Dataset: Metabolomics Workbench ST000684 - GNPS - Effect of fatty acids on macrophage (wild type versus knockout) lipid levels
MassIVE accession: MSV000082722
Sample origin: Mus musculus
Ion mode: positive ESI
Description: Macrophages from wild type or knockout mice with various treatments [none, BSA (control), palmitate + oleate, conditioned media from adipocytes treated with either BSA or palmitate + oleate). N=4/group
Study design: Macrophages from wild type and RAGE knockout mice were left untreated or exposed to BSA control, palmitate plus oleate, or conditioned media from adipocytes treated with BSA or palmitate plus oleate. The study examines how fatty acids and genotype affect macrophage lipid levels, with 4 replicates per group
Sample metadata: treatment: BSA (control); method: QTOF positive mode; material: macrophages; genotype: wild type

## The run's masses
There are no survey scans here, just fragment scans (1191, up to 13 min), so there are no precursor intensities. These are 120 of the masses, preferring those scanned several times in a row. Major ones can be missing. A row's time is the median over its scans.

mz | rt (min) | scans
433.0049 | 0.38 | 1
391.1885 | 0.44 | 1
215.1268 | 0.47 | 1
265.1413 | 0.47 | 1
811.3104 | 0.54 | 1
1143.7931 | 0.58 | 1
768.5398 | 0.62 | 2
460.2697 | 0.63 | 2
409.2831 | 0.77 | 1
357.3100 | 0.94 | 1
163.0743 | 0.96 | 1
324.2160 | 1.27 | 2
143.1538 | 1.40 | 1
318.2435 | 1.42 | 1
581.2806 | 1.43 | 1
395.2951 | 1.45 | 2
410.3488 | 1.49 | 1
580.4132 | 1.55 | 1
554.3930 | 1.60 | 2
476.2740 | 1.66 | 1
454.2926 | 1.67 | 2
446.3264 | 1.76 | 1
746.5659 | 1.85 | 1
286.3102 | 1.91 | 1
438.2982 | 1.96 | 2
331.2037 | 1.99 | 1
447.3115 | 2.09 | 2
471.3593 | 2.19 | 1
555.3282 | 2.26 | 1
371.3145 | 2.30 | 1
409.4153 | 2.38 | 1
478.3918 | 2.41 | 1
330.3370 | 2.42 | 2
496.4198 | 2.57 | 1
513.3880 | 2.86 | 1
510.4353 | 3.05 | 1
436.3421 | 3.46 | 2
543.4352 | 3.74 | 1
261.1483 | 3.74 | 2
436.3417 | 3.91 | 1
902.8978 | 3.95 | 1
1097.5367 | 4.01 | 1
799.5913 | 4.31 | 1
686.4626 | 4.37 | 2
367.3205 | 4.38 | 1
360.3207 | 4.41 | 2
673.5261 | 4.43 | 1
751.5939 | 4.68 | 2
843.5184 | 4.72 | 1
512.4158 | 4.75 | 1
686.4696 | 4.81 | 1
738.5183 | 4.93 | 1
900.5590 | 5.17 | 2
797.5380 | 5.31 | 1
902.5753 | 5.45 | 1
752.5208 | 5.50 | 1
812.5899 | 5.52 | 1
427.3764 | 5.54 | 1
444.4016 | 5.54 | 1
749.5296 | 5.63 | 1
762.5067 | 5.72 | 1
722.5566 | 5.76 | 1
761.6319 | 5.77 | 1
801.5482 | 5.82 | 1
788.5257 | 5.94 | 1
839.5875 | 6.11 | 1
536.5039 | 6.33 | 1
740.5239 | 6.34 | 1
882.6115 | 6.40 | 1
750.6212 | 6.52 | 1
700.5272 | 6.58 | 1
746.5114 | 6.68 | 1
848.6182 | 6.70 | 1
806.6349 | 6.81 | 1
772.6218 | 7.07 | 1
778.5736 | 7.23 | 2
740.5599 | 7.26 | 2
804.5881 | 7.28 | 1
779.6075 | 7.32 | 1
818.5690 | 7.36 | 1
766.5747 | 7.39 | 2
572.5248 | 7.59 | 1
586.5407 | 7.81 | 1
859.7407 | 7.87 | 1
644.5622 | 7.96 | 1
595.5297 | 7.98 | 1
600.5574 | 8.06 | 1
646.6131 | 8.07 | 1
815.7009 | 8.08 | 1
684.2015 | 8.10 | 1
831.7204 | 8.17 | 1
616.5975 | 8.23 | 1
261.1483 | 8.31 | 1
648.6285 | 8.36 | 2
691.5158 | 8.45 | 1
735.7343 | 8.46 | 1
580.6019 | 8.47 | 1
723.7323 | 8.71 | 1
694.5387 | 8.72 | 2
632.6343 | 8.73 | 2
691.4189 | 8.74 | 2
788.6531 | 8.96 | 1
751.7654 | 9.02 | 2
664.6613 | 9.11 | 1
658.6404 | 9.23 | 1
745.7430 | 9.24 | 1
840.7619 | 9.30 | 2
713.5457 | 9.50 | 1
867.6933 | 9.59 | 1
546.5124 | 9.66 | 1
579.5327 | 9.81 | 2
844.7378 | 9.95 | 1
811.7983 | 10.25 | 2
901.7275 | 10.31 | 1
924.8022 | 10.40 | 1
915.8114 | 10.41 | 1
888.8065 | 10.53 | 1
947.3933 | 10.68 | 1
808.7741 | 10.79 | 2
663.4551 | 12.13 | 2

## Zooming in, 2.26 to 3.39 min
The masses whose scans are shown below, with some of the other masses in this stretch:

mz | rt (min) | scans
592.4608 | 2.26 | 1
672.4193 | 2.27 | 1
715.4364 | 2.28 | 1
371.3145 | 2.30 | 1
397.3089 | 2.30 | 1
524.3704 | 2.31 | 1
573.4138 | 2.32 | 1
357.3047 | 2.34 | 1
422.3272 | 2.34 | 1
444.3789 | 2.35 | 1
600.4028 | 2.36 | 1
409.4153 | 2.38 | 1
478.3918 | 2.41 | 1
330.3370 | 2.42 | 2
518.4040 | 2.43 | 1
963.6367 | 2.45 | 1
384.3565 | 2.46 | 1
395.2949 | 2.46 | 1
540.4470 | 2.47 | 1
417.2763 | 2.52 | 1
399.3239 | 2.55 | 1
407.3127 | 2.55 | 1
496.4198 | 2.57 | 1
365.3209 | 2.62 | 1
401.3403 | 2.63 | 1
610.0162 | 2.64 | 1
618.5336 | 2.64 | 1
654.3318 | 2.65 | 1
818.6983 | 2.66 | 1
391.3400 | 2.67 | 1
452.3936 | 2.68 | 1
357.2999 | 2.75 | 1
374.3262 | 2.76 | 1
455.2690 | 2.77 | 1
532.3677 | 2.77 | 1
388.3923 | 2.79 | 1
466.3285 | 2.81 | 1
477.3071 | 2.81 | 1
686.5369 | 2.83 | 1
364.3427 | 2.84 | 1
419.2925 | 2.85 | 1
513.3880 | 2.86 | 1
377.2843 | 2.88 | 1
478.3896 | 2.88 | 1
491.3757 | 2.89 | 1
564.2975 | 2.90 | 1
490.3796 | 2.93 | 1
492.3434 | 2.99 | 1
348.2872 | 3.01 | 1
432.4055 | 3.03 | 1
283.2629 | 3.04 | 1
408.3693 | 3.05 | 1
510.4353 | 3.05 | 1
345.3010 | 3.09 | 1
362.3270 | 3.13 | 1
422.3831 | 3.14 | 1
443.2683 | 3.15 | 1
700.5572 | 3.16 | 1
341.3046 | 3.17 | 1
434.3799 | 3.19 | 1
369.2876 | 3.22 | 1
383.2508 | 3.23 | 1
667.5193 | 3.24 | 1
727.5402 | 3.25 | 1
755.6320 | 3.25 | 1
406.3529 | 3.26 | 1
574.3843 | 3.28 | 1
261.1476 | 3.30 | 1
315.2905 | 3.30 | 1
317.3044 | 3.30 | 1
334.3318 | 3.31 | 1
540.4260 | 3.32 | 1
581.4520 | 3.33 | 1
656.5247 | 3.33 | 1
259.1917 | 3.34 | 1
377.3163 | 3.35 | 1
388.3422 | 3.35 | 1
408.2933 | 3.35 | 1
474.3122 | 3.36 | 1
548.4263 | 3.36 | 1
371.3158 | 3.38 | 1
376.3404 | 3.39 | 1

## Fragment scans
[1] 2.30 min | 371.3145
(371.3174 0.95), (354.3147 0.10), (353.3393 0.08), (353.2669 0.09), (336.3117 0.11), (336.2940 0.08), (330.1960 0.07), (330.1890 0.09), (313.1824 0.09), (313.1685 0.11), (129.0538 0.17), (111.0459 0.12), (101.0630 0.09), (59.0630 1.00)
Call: Ion formula probably C22H43O4+. This scan alone may not settle the call.

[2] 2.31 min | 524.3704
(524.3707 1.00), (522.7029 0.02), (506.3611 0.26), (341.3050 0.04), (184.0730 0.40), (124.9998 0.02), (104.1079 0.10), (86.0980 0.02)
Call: Lipid: LPC 18:0 (C26H54NO7P, [M+H]+).

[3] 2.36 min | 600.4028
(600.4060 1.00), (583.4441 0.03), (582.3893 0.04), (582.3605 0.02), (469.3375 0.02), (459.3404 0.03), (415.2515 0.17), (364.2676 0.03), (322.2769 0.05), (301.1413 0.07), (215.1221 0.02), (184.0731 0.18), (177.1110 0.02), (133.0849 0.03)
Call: C32H59NO7P+; most likely C32H58NO7P as [M+H]+. No structure assigned. Estimated probability 0.76. Likely class: Glycerophospholipids.

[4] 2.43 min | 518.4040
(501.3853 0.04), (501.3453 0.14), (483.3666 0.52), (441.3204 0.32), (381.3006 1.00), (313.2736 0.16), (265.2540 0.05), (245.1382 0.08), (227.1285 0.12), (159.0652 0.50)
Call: Mass differences fit H2O + NH3 to 483.3666. Ion formula probably C28H56NO7+. This scan alone may not settle the call. Estimated probability 0.67.

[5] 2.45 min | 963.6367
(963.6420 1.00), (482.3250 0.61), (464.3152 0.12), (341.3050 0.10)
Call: Composition C46H97N2O14P2+; not identified further. Estimated probability 0.95. Likely class: Glycerophospholipids.

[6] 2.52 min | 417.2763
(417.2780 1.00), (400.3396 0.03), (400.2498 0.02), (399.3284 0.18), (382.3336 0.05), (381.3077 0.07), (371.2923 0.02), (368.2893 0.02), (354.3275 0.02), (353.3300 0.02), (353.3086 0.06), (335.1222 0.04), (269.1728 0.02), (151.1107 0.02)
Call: Ion formula probably C27H38NaO2+. This ion alone may not settle the call.

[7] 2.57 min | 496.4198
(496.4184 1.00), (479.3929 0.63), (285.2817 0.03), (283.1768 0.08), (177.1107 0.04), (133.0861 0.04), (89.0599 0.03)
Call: C26H58NO7+; most likely C26H54O7 as [M+NH4]+. No structure assigned. Estimated probability 0.93. Likely class: Organooxygen compounds.

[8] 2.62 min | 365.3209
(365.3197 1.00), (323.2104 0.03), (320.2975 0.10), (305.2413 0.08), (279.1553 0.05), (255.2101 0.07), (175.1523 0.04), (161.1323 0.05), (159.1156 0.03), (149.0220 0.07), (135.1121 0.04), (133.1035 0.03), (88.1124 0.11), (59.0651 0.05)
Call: Ion formula probably C27H41+. This spectrum alone may not be enough to confirm it.

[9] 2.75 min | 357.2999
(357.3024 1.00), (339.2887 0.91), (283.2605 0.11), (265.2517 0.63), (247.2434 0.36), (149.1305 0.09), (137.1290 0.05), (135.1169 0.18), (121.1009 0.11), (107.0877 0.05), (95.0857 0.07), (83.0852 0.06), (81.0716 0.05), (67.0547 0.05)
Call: MG 18:1, C21H40O4, [M+H]+ (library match).

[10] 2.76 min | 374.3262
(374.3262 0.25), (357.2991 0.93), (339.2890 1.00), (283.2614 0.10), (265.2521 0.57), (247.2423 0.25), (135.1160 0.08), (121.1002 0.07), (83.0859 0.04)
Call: Elutes with scan 9, and the two masses fit one molecule, C21H40O4, as [M+H]+ there and [M+NH4]+ here. [M+NH4]+ of MG 18:1, C21H40O4. Estimated probability 0.91.

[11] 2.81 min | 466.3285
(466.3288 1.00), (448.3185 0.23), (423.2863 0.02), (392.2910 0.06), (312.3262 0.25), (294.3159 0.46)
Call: C23H49NO6P+; most likely C23H48NO6P as [M+H]+. No structure assigned. Estimated probability 0.98. Likely class: Glycerophospholipids.

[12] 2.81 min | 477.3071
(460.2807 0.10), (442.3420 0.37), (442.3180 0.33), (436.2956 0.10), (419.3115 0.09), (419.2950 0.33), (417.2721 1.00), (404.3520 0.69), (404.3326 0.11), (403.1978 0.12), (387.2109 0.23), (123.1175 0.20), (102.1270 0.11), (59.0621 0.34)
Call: Small ions: 123.1175 C9H15+, 102.1270 C6H16N+.

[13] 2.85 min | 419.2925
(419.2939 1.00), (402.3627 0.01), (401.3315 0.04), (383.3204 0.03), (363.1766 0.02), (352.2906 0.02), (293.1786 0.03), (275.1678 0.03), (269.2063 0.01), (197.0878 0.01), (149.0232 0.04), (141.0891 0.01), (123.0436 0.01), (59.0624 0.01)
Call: Composition C27H40NaO2+; not identified further. This ion alone may not settle the call.

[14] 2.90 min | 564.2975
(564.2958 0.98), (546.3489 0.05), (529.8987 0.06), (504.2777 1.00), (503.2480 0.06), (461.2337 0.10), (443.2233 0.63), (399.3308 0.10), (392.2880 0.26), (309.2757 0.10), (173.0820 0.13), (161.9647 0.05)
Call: Mass differences fit C2H4O2 to 504.2777. Formula candidates: C28H47NNaO7S+ 0.12.

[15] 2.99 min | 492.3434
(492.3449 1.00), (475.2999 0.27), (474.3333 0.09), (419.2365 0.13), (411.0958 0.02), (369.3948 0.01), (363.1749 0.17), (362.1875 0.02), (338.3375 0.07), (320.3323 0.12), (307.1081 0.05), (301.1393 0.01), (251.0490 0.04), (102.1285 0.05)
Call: Mass differences fit H2O to 474.3333. Ion formula probably C25H51NO6P+. This scan alone may not settle the call.

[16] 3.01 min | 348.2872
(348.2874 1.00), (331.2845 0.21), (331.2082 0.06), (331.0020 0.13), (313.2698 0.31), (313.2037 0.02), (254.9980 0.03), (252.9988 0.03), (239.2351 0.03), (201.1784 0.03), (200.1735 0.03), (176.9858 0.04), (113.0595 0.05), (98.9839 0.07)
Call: No confident match or formula.

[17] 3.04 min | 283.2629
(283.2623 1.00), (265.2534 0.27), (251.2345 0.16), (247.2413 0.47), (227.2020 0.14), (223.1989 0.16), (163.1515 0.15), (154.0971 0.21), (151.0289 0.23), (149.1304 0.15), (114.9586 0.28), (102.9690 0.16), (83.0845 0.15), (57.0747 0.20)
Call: Mass differences fit H2O to 265.2534, 2 H2O to 247.2413. Composition C18H35O2+; not identified further.

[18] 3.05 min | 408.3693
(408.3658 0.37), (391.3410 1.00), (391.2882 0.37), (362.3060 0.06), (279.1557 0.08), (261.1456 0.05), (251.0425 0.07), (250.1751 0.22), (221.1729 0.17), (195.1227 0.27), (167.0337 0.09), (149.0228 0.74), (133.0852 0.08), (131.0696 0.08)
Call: Mass differences fit NH3 to 391.3410. Ion formula probably C22H50NO5+.

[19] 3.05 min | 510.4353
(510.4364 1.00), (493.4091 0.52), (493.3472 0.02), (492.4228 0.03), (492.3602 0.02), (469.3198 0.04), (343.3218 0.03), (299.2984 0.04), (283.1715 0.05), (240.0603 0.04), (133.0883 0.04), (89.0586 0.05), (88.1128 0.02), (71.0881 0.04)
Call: Mass differences fit NH3 to 493.4091. Formula candidates: C31H60NO2S+ 0.28.

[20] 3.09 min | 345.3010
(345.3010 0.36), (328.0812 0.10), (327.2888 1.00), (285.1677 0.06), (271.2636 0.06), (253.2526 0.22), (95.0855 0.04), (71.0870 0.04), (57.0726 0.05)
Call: Composition C20H41O4+; not identified further. Estimated probability 1.00.

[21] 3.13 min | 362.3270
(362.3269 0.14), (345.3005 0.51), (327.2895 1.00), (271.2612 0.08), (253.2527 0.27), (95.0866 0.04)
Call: Mass differences fit NH3 to 345.3005, H2O + NH3 to 327.2895. Probably MG 17:0, C20H40O4, as [M+NH4]+. Estimated probability 0.83.

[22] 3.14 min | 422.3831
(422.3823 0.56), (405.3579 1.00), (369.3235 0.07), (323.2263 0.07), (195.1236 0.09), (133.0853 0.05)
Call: Mass differences fit NH3 to 405.3579. Tentatively 2-[2-[2-(2-pentadecoxyethoxy)ethoxy]ethoxy]ethanol, CCCCCCCCCCCCCCCOCCOCCOCCOCCO or a related isomer (C23H48O5, [M+NH4]+). This scan alone may not settle the call. Estimated probability 0.52.

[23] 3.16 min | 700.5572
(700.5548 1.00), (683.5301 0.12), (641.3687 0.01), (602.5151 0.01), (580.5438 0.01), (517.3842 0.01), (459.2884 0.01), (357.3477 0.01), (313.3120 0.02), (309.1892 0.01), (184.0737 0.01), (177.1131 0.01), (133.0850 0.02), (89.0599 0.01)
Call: Mass differences fit NH3 to 683.5301. Tentatively CCCCCCCCCCCCCCCCOCCOCCOCCOCCOCCOCCOCCOCCOCCOCCO or a related isomer (C36H74O11, [M+NH4]+). Estimated probability 0.57.

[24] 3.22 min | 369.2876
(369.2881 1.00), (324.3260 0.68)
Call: Ion formula probably C20H43NaO2P+. This ion alone may not settle the call.

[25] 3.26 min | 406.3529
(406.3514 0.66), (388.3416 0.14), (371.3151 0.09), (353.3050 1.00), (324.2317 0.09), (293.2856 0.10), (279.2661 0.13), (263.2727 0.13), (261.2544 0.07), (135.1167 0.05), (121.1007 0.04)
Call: Mass differences fit H2O to 388.3416. Formula candidates: C22H48NO5+ 0.92. If right, neutral C22H47NO5, [M+H]+.

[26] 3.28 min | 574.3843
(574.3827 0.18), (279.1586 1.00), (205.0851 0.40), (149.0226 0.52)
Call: C28H58NNaO7P+; most likely C28H58NO7P as [M+Na]+. No structure assigned. This scan alone may not settle the call. Estimated probability 0.71.

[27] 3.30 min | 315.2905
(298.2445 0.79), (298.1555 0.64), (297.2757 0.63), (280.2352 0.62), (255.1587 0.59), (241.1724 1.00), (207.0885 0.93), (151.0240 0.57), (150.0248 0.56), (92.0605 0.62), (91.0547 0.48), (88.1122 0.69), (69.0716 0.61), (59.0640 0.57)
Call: Small ions: 91.0547 C7H7+, 88.1122 C5H14N+. Commonly read as 91.0547 (benzyl or tropylium), though other structures fit.

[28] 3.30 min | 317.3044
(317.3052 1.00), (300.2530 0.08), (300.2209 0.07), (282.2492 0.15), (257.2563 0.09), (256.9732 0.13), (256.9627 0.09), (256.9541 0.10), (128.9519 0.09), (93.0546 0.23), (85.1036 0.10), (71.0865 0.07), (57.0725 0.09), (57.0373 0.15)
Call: Probably MG O-16:0, C19H40O3, as [M+H]+.

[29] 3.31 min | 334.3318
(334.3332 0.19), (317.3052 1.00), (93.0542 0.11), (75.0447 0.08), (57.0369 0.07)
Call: Elutes with scan 28, and the two masses fit one molecule, C19H40O3, as [M+H]+ there and [M+NH4]+ here. Mass differences fit NH3 to 317.3052. Tentatively the lipid MG O-16:0 (C19H40O3, [M+NH4]+). Estimated probability 0.68.

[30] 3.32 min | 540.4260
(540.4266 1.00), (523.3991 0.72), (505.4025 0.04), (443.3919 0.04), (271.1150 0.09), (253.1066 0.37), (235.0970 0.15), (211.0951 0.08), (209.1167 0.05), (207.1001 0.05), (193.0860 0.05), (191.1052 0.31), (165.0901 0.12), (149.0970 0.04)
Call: Mass differences fit NH3 to 523.3991. Ion formula probably C31H58NO6+. Estimated probability 0.69.

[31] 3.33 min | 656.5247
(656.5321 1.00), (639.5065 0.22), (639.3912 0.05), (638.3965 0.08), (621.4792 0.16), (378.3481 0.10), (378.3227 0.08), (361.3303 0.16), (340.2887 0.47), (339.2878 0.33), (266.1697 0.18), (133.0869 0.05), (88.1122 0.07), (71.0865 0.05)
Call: Small ions: 133.0869 C6H13O3+, 88.1122 C5H14N+, 71.0865 C5H11+.

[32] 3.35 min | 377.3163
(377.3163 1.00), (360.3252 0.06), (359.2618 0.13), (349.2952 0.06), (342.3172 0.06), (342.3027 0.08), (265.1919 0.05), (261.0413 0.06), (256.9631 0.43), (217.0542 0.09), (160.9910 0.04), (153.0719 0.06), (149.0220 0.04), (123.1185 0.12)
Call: Unassigned.

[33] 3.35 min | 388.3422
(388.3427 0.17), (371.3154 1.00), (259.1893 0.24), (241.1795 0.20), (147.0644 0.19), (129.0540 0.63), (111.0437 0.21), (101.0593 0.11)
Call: Composition C22H46NO4+; not identified further. Estimated probability 1.00. Likely class: Fatty Acyls.

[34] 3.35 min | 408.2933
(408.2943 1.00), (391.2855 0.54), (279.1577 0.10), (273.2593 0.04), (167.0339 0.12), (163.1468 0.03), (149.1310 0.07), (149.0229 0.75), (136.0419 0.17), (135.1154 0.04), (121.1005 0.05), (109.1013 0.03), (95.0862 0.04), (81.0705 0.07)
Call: Ion formula probably C24H42NO2S+. This scan alone may not settle the call. Much of the strong signal is not assigned to this ion.

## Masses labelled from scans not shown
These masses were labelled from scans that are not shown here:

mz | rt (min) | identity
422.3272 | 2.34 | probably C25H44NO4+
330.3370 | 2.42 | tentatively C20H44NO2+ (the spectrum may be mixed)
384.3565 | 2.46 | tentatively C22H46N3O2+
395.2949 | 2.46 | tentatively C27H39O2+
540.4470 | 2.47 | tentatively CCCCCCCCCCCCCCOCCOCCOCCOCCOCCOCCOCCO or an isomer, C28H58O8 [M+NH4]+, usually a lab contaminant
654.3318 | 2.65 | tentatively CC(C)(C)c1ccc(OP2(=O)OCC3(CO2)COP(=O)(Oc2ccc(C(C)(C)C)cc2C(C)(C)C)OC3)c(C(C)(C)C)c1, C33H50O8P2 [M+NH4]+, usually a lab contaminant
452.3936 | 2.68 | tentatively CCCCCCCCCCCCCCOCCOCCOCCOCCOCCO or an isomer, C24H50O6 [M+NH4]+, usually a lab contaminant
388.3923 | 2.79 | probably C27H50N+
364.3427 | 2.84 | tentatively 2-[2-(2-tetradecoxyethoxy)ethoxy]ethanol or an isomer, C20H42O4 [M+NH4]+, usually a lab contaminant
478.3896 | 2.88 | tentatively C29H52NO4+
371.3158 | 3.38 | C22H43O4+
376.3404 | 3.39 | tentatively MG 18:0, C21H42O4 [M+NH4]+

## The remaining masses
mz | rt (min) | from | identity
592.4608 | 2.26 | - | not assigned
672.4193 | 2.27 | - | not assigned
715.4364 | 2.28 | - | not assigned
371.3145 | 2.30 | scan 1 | tentatively C22H43O4+
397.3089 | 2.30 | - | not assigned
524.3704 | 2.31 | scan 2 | LPC 18:0, C26H54NO7P [M+H]+
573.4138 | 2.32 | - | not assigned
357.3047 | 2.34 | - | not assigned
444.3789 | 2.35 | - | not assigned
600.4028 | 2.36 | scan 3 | probably C32H58NO7P [M+H]+
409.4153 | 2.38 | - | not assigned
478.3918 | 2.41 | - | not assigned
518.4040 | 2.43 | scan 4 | tentatively C28H56NO7+
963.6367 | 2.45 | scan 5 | C46H97N2O14P2+
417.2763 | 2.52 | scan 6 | tentatively C27H38NaO2+
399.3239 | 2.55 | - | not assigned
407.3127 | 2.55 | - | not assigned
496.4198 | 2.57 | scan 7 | probably C26H54O7 [M+NH4]+, in a PEG-type series, so probably a contaminant
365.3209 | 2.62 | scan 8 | tentatively C27H41+
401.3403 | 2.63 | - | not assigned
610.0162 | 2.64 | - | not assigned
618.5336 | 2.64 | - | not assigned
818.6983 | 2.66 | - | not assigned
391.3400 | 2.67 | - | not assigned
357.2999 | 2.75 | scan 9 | putatively MG 18:1, C21H40O4 [M+H]+
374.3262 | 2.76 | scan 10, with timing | probably [M+NH4]+ of the molecule that gives 357.2999 (putatively MG 18:1)
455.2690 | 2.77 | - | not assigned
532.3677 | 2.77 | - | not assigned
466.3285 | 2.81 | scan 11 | probably C23H48NO6P [M+H]+
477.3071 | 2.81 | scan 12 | not assigned
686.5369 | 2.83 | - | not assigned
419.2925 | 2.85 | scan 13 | probably C27H40NaO2+
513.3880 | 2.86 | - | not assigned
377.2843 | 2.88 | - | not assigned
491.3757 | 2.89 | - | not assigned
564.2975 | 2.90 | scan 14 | not assigned
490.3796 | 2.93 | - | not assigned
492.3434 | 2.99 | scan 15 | tentatively C25H51NO6P+
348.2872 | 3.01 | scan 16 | not assigned
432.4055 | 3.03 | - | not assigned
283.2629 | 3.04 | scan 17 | probably C18H35O2+
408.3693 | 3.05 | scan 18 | tentatively C22H50NO5+, in a PEG-type series, so probably a contaminant
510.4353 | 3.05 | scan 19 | not assigned
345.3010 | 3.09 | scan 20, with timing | probably [M+H]+ of the molecule that gives 362.3270 (likely MG 17:0)
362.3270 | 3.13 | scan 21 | likely MG 17:0, C20H40O4 [M+NH4]+
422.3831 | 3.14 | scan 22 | tentatively 2-[2-[2-(2-pentadecoxyethoxy)ethoxy]ethoxy]ethanol or an isomer, C23H48O5 [M+NH4]+, usually a lab contaminant
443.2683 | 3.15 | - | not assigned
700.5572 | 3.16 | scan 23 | tentatively CCCCCCCCCCCCCCCCOCCOCCOCCOCCOCCOCCOCCOCCOCCOCCO or an isomer, C36H74O11 [M+NH4]+, usually a lab contaminant
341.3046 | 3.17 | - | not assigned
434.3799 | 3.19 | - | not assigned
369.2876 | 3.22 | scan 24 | tentatively C20H43NaO2P+
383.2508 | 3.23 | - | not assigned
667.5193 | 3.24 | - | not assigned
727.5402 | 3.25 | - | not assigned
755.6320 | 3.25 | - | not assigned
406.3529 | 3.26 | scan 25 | not assigned
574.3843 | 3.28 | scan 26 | probably C28H58NO7P [M+Na]+
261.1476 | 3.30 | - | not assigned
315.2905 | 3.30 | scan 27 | not assigned
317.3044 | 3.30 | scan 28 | likely MG O-16:0, C19H40O3 [M+H]+
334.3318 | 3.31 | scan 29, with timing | probably [M+NH4]+ of the molecule that gives 317.3044 (likely MG O-16:0)
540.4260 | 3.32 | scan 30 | tentatively C31H58NO6+
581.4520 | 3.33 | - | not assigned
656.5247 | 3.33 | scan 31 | not assigned
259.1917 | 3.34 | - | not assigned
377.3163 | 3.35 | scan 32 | not assigned
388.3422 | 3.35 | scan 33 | C22H46NO4+
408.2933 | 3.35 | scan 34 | tentatively C24H42NO2S+ (the spectrum may be mixed)
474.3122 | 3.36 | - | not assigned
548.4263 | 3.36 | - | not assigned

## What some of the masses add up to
- At 2.75 min, 2 masses probably come from one molecule, putatively MG 18:1 (C21H40O4): 357.2999 [M+H]+ and 374.3262 [M+NH4]+.
- At 3.13 min, 2 masses probably come from one molecule, likely MG 17:0 (C20H40O4): 362.3270 [M+NH4]+ and 345.3010 [M+H]+.
- At 3.30 min, 2 masses probably come from one molecule, likely MG O-16:0 (C19H40O3): 317.3044 [M+H]+ and 334.3318 [M+NH4]+.